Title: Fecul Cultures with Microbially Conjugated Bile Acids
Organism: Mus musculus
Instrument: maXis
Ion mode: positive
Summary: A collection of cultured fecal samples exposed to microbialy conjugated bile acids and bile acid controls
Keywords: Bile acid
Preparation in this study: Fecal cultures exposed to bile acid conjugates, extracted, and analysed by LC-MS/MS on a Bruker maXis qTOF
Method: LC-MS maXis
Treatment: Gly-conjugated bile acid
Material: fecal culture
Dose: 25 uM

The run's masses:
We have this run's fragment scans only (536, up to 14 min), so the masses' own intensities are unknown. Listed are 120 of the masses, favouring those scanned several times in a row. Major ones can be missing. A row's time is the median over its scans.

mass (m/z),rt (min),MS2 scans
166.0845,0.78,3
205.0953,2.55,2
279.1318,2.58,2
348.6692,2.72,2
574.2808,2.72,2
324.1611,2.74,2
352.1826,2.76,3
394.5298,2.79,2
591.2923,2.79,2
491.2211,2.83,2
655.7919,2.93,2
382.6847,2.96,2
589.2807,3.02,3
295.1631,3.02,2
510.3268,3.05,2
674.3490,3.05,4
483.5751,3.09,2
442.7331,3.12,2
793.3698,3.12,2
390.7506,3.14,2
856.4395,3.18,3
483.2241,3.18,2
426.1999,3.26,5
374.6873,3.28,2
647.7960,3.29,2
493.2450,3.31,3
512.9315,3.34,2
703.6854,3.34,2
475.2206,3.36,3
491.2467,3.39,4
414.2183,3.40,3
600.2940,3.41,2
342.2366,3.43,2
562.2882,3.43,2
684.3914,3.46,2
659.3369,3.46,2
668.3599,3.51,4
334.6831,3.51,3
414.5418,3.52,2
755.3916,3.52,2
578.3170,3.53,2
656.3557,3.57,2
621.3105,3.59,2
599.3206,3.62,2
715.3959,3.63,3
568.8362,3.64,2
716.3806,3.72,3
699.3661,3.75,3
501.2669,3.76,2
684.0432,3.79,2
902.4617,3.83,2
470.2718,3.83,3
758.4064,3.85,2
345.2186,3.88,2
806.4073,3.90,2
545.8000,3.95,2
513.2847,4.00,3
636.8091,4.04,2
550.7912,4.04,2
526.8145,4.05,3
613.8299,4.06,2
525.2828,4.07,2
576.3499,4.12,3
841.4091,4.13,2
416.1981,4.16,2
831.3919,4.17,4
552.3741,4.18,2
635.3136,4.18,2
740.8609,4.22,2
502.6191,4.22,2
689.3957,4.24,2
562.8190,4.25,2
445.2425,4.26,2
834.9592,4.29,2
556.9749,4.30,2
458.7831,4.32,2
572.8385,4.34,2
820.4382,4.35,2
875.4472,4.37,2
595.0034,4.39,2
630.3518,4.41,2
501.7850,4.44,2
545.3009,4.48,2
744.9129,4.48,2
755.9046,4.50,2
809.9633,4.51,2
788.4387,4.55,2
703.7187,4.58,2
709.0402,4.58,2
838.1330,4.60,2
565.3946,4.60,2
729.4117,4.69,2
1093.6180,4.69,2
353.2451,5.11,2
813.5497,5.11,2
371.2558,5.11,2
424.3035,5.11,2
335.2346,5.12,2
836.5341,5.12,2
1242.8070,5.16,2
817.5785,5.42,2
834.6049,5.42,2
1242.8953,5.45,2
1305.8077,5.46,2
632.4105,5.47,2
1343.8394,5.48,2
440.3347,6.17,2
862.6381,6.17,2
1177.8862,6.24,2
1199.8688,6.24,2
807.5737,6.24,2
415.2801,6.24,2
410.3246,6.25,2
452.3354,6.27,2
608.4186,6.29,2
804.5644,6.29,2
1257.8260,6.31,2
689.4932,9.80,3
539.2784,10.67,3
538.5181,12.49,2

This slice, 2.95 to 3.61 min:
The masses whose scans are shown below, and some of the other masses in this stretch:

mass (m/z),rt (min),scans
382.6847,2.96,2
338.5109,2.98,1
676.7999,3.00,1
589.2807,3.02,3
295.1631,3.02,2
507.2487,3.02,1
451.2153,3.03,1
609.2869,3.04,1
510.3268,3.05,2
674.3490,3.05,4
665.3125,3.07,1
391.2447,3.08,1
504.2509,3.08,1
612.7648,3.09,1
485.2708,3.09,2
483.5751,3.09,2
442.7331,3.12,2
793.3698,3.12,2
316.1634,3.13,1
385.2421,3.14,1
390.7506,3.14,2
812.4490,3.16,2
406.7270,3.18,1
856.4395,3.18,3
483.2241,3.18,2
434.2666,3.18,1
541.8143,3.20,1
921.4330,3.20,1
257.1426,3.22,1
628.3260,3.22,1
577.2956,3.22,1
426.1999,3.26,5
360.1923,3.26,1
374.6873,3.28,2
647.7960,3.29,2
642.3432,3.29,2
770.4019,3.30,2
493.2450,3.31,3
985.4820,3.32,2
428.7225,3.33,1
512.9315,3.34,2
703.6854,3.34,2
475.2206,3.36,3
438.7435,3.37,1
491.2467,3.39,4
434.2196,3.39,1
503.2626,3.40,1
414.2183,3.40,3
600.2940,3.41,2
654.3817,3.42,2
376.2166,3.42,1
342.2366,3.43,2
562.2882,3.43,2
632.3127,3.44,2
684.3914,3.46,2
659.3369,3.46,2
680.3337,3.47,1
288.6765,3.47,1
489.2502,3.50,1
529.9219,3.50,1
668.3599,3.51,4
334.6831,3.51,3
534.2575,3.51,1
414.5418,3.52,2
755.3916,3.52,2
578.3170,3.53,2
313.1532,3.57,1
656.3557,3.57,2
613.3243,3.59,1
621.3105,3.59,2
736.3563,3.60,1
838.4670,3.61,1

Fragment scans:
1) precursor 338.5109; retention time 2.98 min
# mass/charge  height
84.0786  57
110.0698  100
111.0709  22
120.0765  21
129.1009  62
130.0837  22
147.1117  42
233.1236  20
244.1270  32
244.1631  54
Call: By mass alone: 84.0786 C5H10N+. Possible markers: 84.0786 (lysine or pipecolate immonium). No formula scored well. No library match.

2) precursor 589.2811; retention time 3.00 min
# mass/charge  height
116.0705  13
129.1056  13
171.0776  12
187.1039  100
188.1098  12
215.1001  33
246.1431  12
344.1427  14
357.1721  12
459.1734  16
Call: C24H41N6O11+; most likely C24H40N6O11 as [M+H]+. No structure assigned. A better scan would help confirm this.
Annotated peaks:
  116.0705 C5H10NO2+
  246.1431 C10H20N3O4+
  344.1427 C14H22N3O7+
Chance of each structure for C24H40N6O11 [M+H]+:
  CC(C)CC(NC(=O)C(CC(N)=O)NC(=O)C(CCC(=O)O)NC(=O)C(NC(=O)C(N)CC(=O)O)C(C)C)C(=O)O (in silico) 0.06
  CCC(C)C(NC(=O)C(CC(N)=O)NC(=O)C(CCC(=O)O)NC(=O)C(NC(=O)C(N)CC(=O)O)C(C)C)C(=O)O (in silico) 0.04
  none of these 0.90

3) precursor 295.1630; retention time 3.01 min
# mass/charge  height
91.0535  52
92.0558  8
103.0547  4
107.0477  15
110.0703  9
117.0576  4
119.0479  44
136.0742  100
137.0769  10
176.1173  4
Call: [M+H]+ of C15H22N2O4; probably H-Tyr-Leu-OH, CC(C)CC(NC(=O)C(N)Cc1ccc(O)cc1)C(=O)O or a near isomer. Likely class: Carboxylic acids and derivatives.
Annotated peaks:
  91.0535 C7H7+
  107.0477 C7H7O+
  119.0479 C8H7O+
  136.0742 C8H10NO+
Chance of each structure for C15H22N2O4 [M+H]+:
  H-Tyr-Leu-OH, CC(C)CC(NC(=O)C(N)Cc1ccc(O)cc1)C(=O)O 0.38
  H-Tyr-Ile-OH, CCC(C)C(NC(=O)C(N)Cc1ccc(O)cc1)C(=O)O 0.09
  none of these 0.53

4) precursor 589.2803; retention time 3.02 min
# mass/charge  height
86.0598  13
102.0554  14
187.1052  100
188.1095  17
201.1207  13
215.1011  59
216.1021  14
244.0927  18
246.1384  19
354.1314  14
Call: C24H41N6O11+; most likely C24H40N6O11 as [M+H]+. No structure assigned. A better scan would help confirm this.
Annotated peaks:
  86.0598 C4H8NO+
  102.0554 C4H8NO2+
  187.1052 C8H15N2O3+
  201.1207 C9H17N2O3+
Chance of each structure for C24H40N6O11 [M+H]+:
  CC(C)CC(NC(=O)C(CC(N)=O)NC(=O)C(CCC(=O)O)NC(=O)C(NC(=O)C(N)CC(=O)O)C(C)C)C(=O)O (in silico) 0.07
  CCC(C)C(NC(=O)C(CC(N)=O)NC(=O)C(CCC(=O)O)NC(=O)C(NC(=O)C(N)CC(=O)O)C(C)C)C(=O)O (in silico) 0.04
  none of these 0.89

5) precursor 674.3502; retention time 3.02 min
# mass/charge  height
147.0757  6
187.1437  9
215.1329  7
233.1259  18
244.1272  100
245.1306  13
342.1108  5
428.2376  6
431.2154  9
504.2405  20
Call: Best ion formula, uncertain: C32H48N7O9+. A better scan would help confirm this.
Annotated peaks:
  147.0757 C5H11N2O3+
  187.1437 C9H19N2O2+
  233.1259 C13H17N2O2+
Chance of each structure for C32H47N7O9 [M+H]+:
  CC(N)C(=O)NC(C(=O)N1CCCC1C(=O)NC(Cc1ccc(O)cc1)C(=O)N1CCCC1C(=O)NC(CCC(N)=O)C(=O)O)C(C)C 0.19
  none of these 0.81

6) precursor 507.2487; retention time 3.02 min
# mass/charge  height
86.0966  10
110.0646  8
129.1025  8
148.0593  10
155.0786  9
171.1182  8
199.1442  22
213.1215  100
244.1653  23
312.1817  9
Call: By mass alone: 129.1025 C6H13N2O+, 86.0966 C5H12N+. No formula scored well. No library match.

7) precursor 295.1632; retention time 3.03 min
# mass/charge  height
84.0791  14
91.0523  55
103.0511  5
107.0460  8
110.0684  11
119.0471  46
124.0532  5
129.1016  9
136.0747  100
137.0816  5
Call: [M+H]+ of C15H22N2O4; probably H-Tyr-Leu-OH, CC(C)CC(NC(=O)C(N)Cc1ccc(O)cc1)C(=O)O or a near isomer. Likely class: Carboxylic acids and derivatives.
Annotated peaks:
  84.0791 C5H10N+
  91.0523 C7H7+
  119.0471 C8H7O+
  129.1016 C6H13N2O+
  136.0747 C8H10NO+
Chance of each structure for C15H22N2O4 [M+H]+:
  H-Tyr-Leu-OH, CC(C)CC(NC(=O)C(N)Cc1ccc(O)cc1)C(=O)O 0.37
  H-Tyr-Ile-OH, CCC(C)C(NC(=O)C(N)Cc1ccc(O)cc1)C(=O)O 0.09
  none of these 0.54

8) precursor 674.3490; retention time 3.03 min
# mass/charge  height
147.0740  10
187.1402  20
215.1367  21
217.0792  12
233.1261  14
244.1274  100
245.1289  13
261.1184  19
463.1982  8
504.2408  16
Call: C32H48N7O9+; most likely C32H47N7O9 as [M+H]+. No structure assigned.
Annotated peaks:
  147.0740 C5H11N2O3+
  215.1367 C10H19N2O3+
  233.1261 C13H17N2O2+
Chance of each structure for C32H47N7O9 [M+H]+:
  CC(N)C(=O)NC(C(=O)N1CCCC1C(=O)NC(Cc1ccc(O)cc1)C(=O)N1CCCC1C(=O)NC(CCC(N)=O)C(=O)O)C(C)C 0.14
  none of these 0.86

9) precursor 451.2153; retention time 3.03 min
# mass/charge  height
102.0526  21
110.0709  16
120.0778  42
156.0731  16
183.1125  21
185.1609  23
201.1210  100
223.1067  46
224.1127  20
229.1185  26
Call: Best ion formula, uncertain: C21H31N4O7+.
Annotated peaks:
  110.0709 C5H8N3+
  183.1125 C9H15N2O2+
  201.1210 C9H17N2O3+
  223.1067 C11H15N2O3+

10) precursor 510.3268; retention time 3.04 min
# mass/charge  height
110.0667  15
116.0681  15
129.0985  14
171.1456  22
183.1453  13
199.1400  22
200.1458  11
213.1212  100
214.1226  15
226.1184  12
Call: [M+H]+ of C25H43N5O6; probably CC(C)C(N)C(=O)NC(C(=O)NC(C(=O)N1CCCC1C(=O)N1CCCC1C(=O)O)C(C)C)C(C)C or a near isomer. Likely class: Polypeptides. A better scan would help confirm this.
Annotated peaks:
  213.1212 C10H17N2O3+

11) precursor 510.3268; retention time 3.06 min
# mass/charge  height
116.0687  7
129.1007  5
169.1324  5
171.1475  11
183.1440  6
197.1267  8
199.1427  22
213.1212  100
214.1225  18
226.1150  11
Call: [M+H]+ of C25H43N5O6; probably CC(C)C(N)C(=O)NC(C(=O)NC(C(=O)N1CCCC1C(=O)N1CCCC1C(=O)O)C(C)C)C(C)C or a near isomer. Likely class: Polypeptides.
Annotated peaks:
  116.0687 C5H10NO2+
  129.1007 C6H13N2O+
  169.1324 C9H17N2O+
  171.1475 C9H19N2O+
  197.1267 C10H17N2O2+
  199.1427 C10H19N2O2+
  213.1212 C10H17N2O3+
  226.1150 C10H16N3O3+

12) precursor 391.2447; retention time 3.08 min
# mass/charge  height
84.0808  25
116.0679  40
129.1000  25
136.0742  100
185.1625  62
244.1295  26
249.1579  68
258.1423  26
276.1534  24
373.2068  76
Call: By mass alone: 84.0808 C5H10N+. Possible markers: 84.0808 (lysine or pipecolate immonium). No formula scored well. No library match.

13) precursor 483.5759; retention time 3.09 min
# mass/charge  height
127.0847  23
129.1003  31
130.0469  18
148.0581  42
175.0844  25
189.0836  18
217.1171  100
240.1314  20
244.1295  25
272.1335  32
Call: No formula scored well. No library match.

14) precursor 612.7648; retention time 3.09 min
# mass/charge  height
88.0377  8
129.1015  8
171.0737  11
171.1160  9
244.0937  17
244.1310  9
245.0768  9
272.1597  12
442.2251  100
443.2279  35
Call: By mass alone: 171.1160 C13H15+, 88.0377 C3H6NO2+. No formula scored well. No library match.

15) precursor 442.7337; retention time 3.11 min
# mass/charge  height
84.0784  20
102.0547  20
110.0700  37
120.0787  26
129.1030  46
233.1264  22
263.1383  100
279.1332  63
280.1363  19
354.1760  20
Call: By mass alone: 102.0547 C4H8NO2+. No formula scored well. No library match.

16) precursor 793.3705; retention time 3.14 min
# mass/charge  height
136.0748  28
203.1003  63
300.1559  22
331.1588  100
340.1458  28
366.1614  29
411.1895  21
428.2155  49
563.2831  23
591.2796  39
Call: Best ion formula, uncertain: C35H53N8O13+.
Annotated peaks:
  136.0748 C8H10NO+

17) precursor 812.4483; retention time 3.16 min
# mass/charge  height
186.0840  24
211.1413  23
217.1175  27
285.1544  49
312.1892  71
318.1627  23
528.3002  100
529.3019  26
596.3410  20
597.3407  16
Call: C36H62N9O12+; most likely C36H61N9O12 as [M+H]+. No structure assigned.

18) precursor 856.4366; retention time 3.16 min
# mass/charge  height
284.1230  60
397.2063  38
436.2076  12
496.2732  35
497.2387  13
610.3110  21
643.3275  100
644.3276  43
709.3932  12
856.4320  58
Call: C37H62N9O14+; most likely C37H61N9O14 as [M+H]+. No structure assigned. Likely class: Carboxylic acids and derivatives. A better scan would help confirm this.

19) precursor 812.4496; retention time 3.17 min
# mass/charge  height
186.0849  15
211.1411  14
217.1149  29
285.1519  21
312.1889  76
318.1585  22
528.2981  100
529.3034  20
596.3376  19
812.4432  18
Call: C36H62N9O12+; most likely C36H61N9O12 as [M+H]+. No structure assigned.
Annotated peaks:
  186.0849 C7H12N3O3+
  812.4432 precursor

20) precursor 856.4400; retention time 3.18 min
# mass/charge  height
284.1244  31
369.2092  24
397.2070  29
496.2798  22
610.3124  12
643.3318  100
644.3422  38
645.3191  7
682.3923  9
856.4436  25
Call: C37H62N9O14+; most likely C37H61N9O14 as [M+H]+. No structure assigned. A better scan would help confirm this.

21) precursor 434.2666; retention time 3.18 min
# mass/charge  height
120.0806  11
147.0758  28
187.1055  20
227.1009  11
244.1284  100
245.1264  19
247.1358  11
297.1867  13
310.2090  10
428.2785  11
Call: By mass alone: 120.0806 C8H10N+. No formula scored well. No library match.

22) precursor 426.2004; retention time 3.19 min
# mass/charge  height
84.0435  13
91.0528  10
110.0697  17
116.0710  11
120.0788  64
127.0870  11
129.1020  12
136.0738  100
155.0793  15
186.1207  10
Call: [M+H]+ of C23H27N3O5; a weak lead is Phe-Tyr-Pro, NC(Cc1ccccc1)C(=O)NC(Cc1ccc(O)cc1)C(=O)N1CCCC1C(=O)O or something close to it. Likely class: Carboxylic acids and derivatives.
Annotated peaks:
  84.0435 C4H6NO+
  91.0528 C7H7+
  110.0697 C5H8N3+
  116.0710 C5H10NO2+
  120.0788 C8H10N+
  129.1020 C6H13N2O+
  136.0738 C8H10NO+
  155.0793 C7H11N2O2+
  186.1207 C8H16N3O2+

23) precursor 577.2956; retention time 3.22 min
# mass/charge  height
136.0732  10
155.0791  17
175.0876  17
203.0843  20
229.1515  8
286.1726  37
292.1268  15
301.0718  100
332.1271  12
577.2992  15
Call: C27H41N6O8+; most likely C27H40N6O8 as [M+H]+. No structure assigned. Likely class: Polypeptides.
Annotated peaks:
  155.0791 C7H11N2O2+
  203.0843 C16H11+
  229.1515 C11H21N2O3+
  286.1726 C13H24N3O4+
  292.1268 C14H18N3O4+
  577.2992 precursor
Chance of each structure for C27H40N6O8 [M+H]+:
  CC(C)CC(NC(=O)C1CCCN1C(=O)CNC(=O)C(CCC(N)=O)NC(=O)C(N)Cc1ccc(O)cc1)C(=O)O (in silico) 0.08
  CCC(C)C(NC(=O)C1CCCN1C(=O)CNC(=O)C(CCC(N)=O)NC(=O)C(N)Cc1ccc(O)cc1)C(=O)O (in silico) 0.03
  none of these 0.89

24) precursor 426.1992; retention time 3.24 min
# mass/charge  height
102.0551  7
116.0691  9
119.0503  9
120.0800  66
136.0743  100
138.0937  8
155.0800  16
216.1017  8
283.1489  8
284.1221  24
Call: [M+H]+ of C23H27N3O5; a weak lead is Phe-Tyr-Pro, NC(Cc1ccccc1)C(=O)NC(Cc1ccc(O)cc1)C(=O)N1CCCC1C(=O)O or something close to it. Likely class: Carboxylic acids and derivatives.
Annotated peaks:
  102.0551 C4H8NO2+
  116.0691 C5H10NO2+
  120.0800 C8H10N+
  136.0743 C8H10NO+
  155.0800 C7H11N2O2+
  216.1017 C13H14NO2+
  283.1489 C15H23O5+
  284.1221 C12H18N3O5+

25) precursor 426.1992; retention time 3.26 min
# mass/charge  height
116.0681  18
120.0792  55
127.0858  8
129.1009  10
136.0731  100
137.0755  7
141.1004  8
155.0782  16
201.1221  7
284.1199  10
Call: [M+H]+ of C23H27N3O5; a weak lead is Phe-Tyr-Pro, NC(Cc1ccccc1)C(=O)NC(Cc1ccc(O)cc1)C(=O)N1CCCC1C(=O)O or something close to it. Likely class: Carboxylic acids and derivatives.
Annotated peaks:
  116.0681 C5H10NO2+
  120.0792 C8H10N+
  127.0858 C6H11N2O+
  129.1009 C6H13N2O+
  136.0731 C8H10NO+
  141.1004 C7H13N2O+
  201.1221 C9H17N2O3+
  284.1199 C12H18N3O5+

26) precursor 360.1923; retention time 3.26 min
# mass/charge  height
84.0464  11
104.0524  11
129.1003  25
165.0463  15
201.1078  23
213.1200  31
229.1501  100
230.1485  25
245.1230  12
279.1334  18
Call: Best ion formula, uncertain: C16H30N3O4S+. A better scan would help confirm this.
Annotated peaks:
  104.0524 C4H10NS+
  129.1003 C6H13N2O+
  165.0463 C8H9N2S+
  213.1200 C10H17N2O3+
  230.1485 C10H20N3O3+
  279.1334 C11H23N2O4S+

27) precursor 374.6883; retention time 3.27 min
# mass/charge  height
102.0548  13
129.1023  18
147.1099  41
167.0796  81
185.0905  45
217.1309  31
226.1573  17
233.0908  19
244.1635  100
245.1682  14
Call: By mass alone: 147.1099 C6H15N2O2+, 129.1023 C6H13N2O+, 102.0548 C4H8NO2+. No formula scored well. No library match.

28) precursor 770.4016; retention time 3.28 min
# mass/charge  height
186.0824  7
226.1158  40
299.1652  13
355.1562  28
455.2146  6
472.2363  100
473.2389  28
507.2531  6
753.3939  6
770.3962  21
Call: Best ion formula, uncertain: C33H56N9O12+.

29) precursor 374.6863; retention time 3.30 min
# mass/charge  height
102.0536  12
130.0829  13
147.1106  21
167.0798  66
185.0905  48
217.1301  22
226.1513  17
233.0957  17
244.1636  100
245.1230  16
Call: By mass alone: 147.1106 C6H15N2O2+, 102.0536 C4H8NO2+. No formula scored well. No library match.

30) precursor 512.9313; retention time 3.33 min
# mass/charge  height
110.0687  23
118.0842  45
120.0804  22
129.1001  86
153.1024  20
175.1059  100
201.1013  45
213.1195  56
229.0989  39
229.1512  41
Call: By mass alone: 120.0804 C8H10N+, 118.0842 C5H12NO2+. Possible markers: 120.0804 (phenylalanine immonium). No formula scored well. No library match.

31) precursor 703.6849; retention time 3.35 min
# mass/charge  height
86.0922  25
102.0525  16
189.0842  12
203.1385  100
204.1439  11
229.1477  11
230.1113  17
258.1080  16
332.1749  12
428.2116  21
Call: By mass alone: 102.0525 C4H8NO2+. No formula scored well. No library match.

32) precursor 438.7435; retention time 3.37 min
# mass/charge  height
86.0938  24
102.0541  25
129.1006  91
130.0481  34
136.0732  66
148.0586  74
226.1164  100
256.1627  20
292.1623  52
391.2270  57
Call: By mass alone: 102.0541 C4H8NO2+. No formula scored well. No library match.

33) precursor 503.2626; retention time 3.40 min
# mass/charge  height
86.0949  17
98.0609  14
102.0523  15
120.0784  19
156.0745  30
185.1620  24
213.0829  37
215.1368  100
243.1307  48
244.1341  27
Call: By mass alone: 86.0949 C5H12N+. Possible markers: 86.0949 (leucine or isoleucine immonium). No formula scored well. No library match.

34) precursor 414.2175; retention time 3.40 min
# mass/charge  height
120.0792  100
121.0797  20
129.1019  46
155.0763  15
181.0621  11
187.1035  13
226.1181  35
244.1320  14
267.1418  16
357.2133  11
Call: No formula scored well. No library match.

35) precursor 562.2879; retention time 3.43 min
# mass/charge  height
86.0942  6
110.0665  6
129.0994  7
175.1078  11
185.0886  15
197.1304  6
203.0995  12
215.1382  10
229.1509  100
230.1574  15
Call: C24H44N5O8S+; most likely C24H43N5O8S as [M+H]+. No structure assigned. A better scan would help confirm this.
Annotated peaks:
  86.0942 C5H12N+
  197.1304 C15H17+
  203.0995 C8H15N2O4+
  215.1382 C10H19N2O3+
  230.1574 C9H20N5O2+

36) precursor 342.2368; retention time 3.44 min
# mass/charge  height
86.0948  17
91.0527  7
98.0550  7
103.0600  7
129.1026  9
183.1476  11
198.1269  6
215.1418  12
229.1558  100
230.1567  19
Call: [M+H]+ of C17H31N3O4; a weak lead is diprotin A, CCC(C)C(N)C(=O)N1CCCC1C(=O)NC(C(=O)O)C(C)CC or something close to it.
Annotated peaks:
  86.0948 C5H12N+
  91.0527 C7H7+
  183.1476 C10H19N2O+
  198.1269 C14H16N+
  215.1418 C15H19O+
  229.1558 C16H21O+
Chance of each structure for C17H31N3O4 [M+H]+:
  diprotin A, CCC(C)C(N)C(=O)N1CCCC1C(=O)NC(C(=O)O)C(C)CC 0.24
  CCC(C)C(N)C(=O)N1CCC(C(=O)NC(C(=O)O)C(C)C)CC1 0.04
  none of these 0.72

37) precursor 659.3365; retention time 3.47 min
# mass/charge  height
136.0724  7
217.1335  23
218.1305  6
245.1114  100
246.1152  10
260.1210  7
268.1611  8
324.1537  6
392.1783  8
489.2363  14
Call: [M+H]+ of C32H46N6O9; probably CC(NC(=O)C(N)C(C)C)C(=O)N1CCCC1C(=O)NC(Cc1ccccc1)C(=O)N1CCCC1C(=O)NC(CCC(=O)O)C(=O)O or a near isomer. Likely class: Carboxylic acids and derivatives.
Annotated peaks:
  217.1335 C13H17N2O+
  260.1210 C10H18N3O5+

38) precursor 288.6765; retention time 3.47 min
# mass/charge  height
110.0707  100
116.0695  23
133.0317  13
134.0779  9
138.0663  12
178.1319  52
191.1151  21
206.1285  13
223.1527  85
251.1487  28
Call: No formula scored well. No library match.

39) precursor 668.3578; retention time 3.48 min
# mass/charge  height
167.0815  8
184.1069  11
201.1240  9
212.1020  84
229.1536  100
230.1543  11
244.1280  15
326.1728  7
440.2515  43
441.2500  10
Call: C30H50N7O10+; most likely C30H49N7O10 as [M+H]+. No structure assigned. Likely class: Peptidomimetics.
Annotated peaks:
  167.0815 C8H11N2O2+
  184.1069 C8H14N3O2+
  212.1020 C9H14N3O3+
  229.1536 C11H21N2O3+
  440.2515 C25H34N3O4+

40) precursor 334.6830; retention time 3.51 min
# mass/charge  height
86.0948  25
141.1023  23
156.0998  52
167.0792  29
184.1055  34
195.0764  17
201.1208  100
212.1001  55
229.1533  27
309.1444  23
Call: By mass alone: 86.0948 C5H12N+. Possible markers: 86.0948 (leucine or isoleucine immonium). No formula scored well. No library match.

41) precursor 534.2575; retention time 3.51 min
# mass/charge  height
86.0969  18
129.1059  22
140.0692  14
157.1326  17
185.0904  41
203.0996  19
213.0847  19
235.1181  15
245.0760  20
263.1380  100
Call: By mass alone: 86.0969 C5H12N+. Possible markers: 86.0969 (leucine or isoleucine immonium). No formula scored well. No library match.

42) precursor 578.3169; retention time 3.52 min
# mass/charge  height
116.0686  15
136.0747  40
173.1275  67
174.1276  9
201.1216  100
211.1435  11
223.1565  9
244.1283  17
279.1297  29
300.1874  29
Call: C28H44N5O8+; most likely C28H43N5O8 as [M+H]+. No structure assigned.
Annotated peaks:
  116.0686 C5H10NO2+
  136.0747 C8H10NO+
  173.1275 C8H17N2O2+
  174.1276 C12H16N+
  201.1216 C9H17N2O3+
  211.1435 C11H19N2O2+

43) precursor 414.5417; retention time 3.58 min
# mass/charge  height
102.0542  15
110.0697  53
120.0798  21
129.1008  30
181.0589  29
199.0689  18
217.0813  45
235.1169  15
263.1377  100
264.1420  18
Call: By mass alone: 120.0798 C8H10N+, 102.0542 C4H8NO2+. Possible markers: 120.0798 (phenylalanine immonium). No formula scored well. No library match.

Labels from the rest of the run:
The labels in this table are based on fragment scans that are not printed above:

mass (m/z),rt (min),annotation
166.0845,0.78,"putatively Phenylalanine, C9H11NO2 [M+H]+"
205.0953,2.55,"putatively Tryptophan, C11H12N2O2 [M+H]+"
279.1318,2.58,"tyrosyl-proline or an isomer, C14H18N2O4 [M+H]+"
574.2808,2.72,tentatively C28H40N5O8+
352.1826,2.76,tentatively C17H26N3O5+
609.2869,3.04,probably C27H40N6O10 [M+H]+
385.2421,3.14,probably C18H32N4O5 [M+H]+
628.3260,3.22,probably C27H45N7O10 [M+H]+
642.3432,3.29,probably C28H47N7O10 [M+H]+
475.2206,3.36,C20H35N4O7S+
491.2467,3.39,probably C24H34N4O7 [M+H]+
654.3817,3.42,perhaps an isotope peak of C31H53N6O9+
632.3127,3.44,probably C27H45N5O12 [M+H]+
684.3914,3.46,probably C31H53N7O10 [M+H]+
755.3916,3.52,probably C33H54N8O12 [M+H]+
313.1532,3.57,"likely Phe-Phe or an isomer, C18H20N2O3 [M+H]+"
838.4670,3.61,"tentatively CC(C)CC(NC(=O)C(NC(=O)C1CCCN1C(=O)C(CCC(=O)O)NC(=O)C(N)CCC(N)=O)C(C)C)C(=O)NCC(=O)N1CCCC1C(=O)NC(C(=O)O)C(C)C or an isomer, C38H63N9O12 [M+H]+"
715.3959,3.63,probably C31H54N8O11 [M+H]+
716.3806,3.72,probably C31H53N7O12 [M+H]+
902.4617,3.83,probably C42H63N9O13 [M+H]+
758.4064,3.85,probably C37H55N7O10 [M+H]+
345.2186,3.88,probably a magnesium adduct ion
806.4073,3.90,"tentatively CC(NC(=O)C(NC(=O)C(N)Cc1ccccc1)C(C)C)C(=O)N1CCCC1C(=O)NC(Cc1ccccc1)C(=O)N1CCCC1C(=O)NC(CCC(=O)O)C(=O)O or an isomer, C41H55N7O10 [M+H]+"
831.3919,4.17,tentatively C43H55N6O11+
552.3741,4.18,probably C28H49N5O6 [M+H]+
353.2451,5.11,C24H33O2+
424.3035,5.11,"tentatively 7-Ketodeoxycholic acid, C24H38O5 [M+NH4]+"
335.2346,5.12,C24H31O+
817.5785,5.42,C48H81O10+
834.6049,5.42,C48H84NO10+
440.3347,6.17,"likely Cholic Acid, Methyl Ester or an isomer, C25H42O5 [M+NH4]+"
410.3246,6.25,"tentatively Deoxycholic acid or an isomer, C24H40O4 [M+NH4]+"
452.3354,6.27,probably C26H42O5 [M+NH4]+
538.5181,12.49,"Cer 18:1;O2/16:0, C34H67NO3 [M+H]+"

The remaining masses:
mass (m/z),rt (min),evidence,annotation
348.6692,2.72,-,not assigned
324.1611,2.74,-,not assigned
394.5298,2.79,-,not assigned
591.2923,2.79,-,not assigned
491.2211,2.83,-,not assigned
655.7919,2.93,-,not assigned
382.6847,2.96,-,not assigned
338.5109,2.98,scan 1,not assigned
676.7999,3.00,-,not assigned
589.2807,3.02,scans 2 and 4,probably C24H40N6O11 [M+H]+
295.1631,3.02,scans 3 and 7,"likely H-Tyr-Leu-OH or an isomer, C15H22N2O4 [M+H]+"
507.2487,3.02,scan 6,not assigned
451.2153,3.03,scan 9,tentatively C21H31N4O7+
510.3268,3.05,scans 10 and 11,"likely CC(C)C(N)C(=O)NC(C(=O)NC(C(=O)N1CCCC1C(=O)N1CCCC1C(=O)O)C(C)C)C(C)C or an isomer, C25H43N5O6 [M+H]+"
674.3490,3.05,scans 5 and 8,probably C32H47N7O9 [M+H]+
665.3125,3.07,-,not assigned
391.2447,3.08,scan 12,not assigned
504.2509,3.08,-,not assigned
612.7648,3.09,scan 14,not assigned
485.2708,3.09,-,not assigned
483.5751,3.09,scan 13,not assigned
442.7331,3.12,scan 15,not assigned
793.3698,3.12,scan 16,tentatively C35H53N8O13+
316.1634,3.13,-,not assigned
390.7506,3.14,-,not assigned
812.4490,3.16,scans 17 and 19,probably C36H61N9O12 [M+H]+
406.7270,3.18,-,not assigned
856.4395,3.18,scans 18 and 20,probably C37H61N9O14 [M+H]+
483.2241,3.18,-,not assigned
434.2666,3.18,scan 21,not assigned
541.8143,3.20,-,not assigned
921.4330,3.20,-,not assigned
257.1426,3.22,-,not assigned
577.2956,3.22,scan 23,probably C27H40N6O8 [M+H]+
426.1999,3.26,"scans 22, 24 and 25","tentatively Phe-Tyr-Pro or an isomer, C23H27N3O5 [M+H]+"
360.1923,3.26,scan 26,tentatively C16H30N3O4S+
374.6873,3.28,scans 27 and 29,not assigned
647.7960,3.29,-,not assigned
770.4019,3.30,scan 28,tentatively C33H56N9O12+
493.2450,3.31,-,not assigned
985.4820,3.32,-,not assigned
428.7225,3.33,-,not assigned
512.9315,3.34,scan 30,not assigned
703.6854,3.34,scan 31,not assigned
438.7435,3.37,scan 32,not assigned
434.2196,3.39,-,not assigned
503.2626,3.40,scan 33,not assigned
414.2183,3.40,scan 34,not assigned
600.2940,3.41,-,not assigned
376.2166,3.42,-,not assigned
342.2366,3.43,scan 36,"tentatively diprotin A or an isomer, C17H31N3O4 [M+H]+"
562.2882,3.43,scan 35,probably C24H43N5O8S [M+H]+
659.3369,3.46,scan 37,"likely CC(NC(=O)C(N)C(C)C)C(=O)N1CCCC1C(=O)NC(Cc1ccccc1)C(=O)N1CCCC1C(=O)NC(CCC(=O)O)C(=O)O or an isomer, C32H46N6O9 [M+H]+"
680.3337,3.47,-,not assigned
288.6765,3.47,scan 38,not assigned
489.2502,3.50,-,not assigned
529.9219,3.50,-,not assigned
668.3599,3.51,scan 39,probably C30H49N7O10 [M+H]+
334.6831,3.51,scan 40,not assigned
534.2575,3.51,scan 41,not assigned
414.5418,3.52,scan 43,not assigned
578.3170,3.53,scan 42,probably C28H43N5O8 [M+H]+
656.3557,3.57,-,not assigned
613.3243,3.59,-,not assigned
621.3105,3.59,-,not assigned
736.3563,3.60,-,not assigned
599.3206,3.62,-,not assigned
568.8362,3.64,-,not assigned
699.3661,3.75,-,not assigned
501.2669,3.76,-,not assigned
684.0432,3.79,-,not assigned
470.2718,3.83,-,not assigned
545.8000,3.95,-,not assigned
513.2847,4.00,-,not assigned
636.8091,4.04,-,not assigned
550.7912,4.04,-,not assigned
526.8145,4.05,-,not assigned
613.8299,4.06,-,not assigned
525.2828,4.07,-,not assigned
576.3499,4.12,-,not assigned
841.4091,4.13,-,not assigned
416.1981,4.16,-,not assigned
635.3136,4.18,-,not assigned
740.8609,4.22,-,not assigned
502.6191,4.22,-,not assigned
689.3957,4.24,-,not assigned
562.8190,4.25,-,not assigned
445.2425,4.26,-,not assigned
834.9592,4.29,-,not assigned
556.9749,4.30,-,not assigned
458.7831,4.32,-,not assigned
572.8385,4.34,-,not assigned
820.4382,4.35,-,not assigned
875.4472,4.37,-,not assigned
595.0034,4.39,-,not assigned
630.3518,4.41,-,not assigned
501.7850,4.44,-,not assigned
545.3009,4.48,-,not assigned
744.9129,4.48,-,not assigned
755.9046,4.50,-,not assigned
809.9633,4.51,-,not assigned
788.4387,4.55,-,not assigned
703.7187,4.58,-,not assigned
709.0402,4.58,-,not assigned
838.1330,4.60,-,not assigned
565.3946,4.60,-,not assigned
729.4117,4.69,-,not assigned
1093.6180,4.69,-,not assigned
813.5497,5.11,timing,probably [2M+H]+ of the molecule that gives 424.3035 (tentatively 7-Ketodeoxycholic acid)
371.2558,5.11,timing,probably [M+H-2H2O]+ of the molecule that gives 424.3035 (tentatively 7-Ketodeoxycholic acid)
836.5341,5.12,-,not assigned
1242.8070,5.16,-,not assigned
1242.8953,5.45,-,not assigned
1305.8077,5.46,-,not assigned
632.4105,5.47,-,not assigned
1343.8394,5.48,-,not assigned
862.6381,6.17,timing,"probably [2M+NH4]+ of the molecule that gives 440.3347 (likely Cholic Acid, Methyl Ester or an isomer)"
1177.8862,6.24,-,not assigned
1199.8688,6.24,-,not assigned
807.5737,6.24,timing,probably [2M+Na]+ of the molecule that gives 410.3246 (tentatively Deoxycholic acid or an isomer)
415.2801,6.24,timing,probably [M+Na]+ of the molecule that gives 410.3246 (tentatively Deoxycholic acid or an isomer)
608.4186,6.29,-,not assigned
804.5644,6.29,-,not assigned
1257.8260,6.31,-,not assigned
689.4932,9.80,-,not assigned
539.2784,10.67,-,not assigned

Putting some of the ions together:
- At 5.11 min, 3 masses probably come from one molecule, tentatively 7-Ketodeoxycholic acid (C24H38O5): 424.3035 [M+NH4]+, 371.2558 [M+H-2H2O]+ and 813.5497 [2M+H]+.
- At 6.17 min, 2 masses probably come from one molecule, likely Cholic Acid, Methyl Ester or an isomer (C25H42O5): 440.3347 [M+NH4]+ and 862.6381 [2M+NH4]+.
- At 6.25 min, 3 masses probably come from one molecule, tentatively Deoxycholic acid or an isomer (C24H40O4): 410.3246 [M+NH4]+, 415.2801 [M+Na]+ and 807.5737 [2M+Na]+.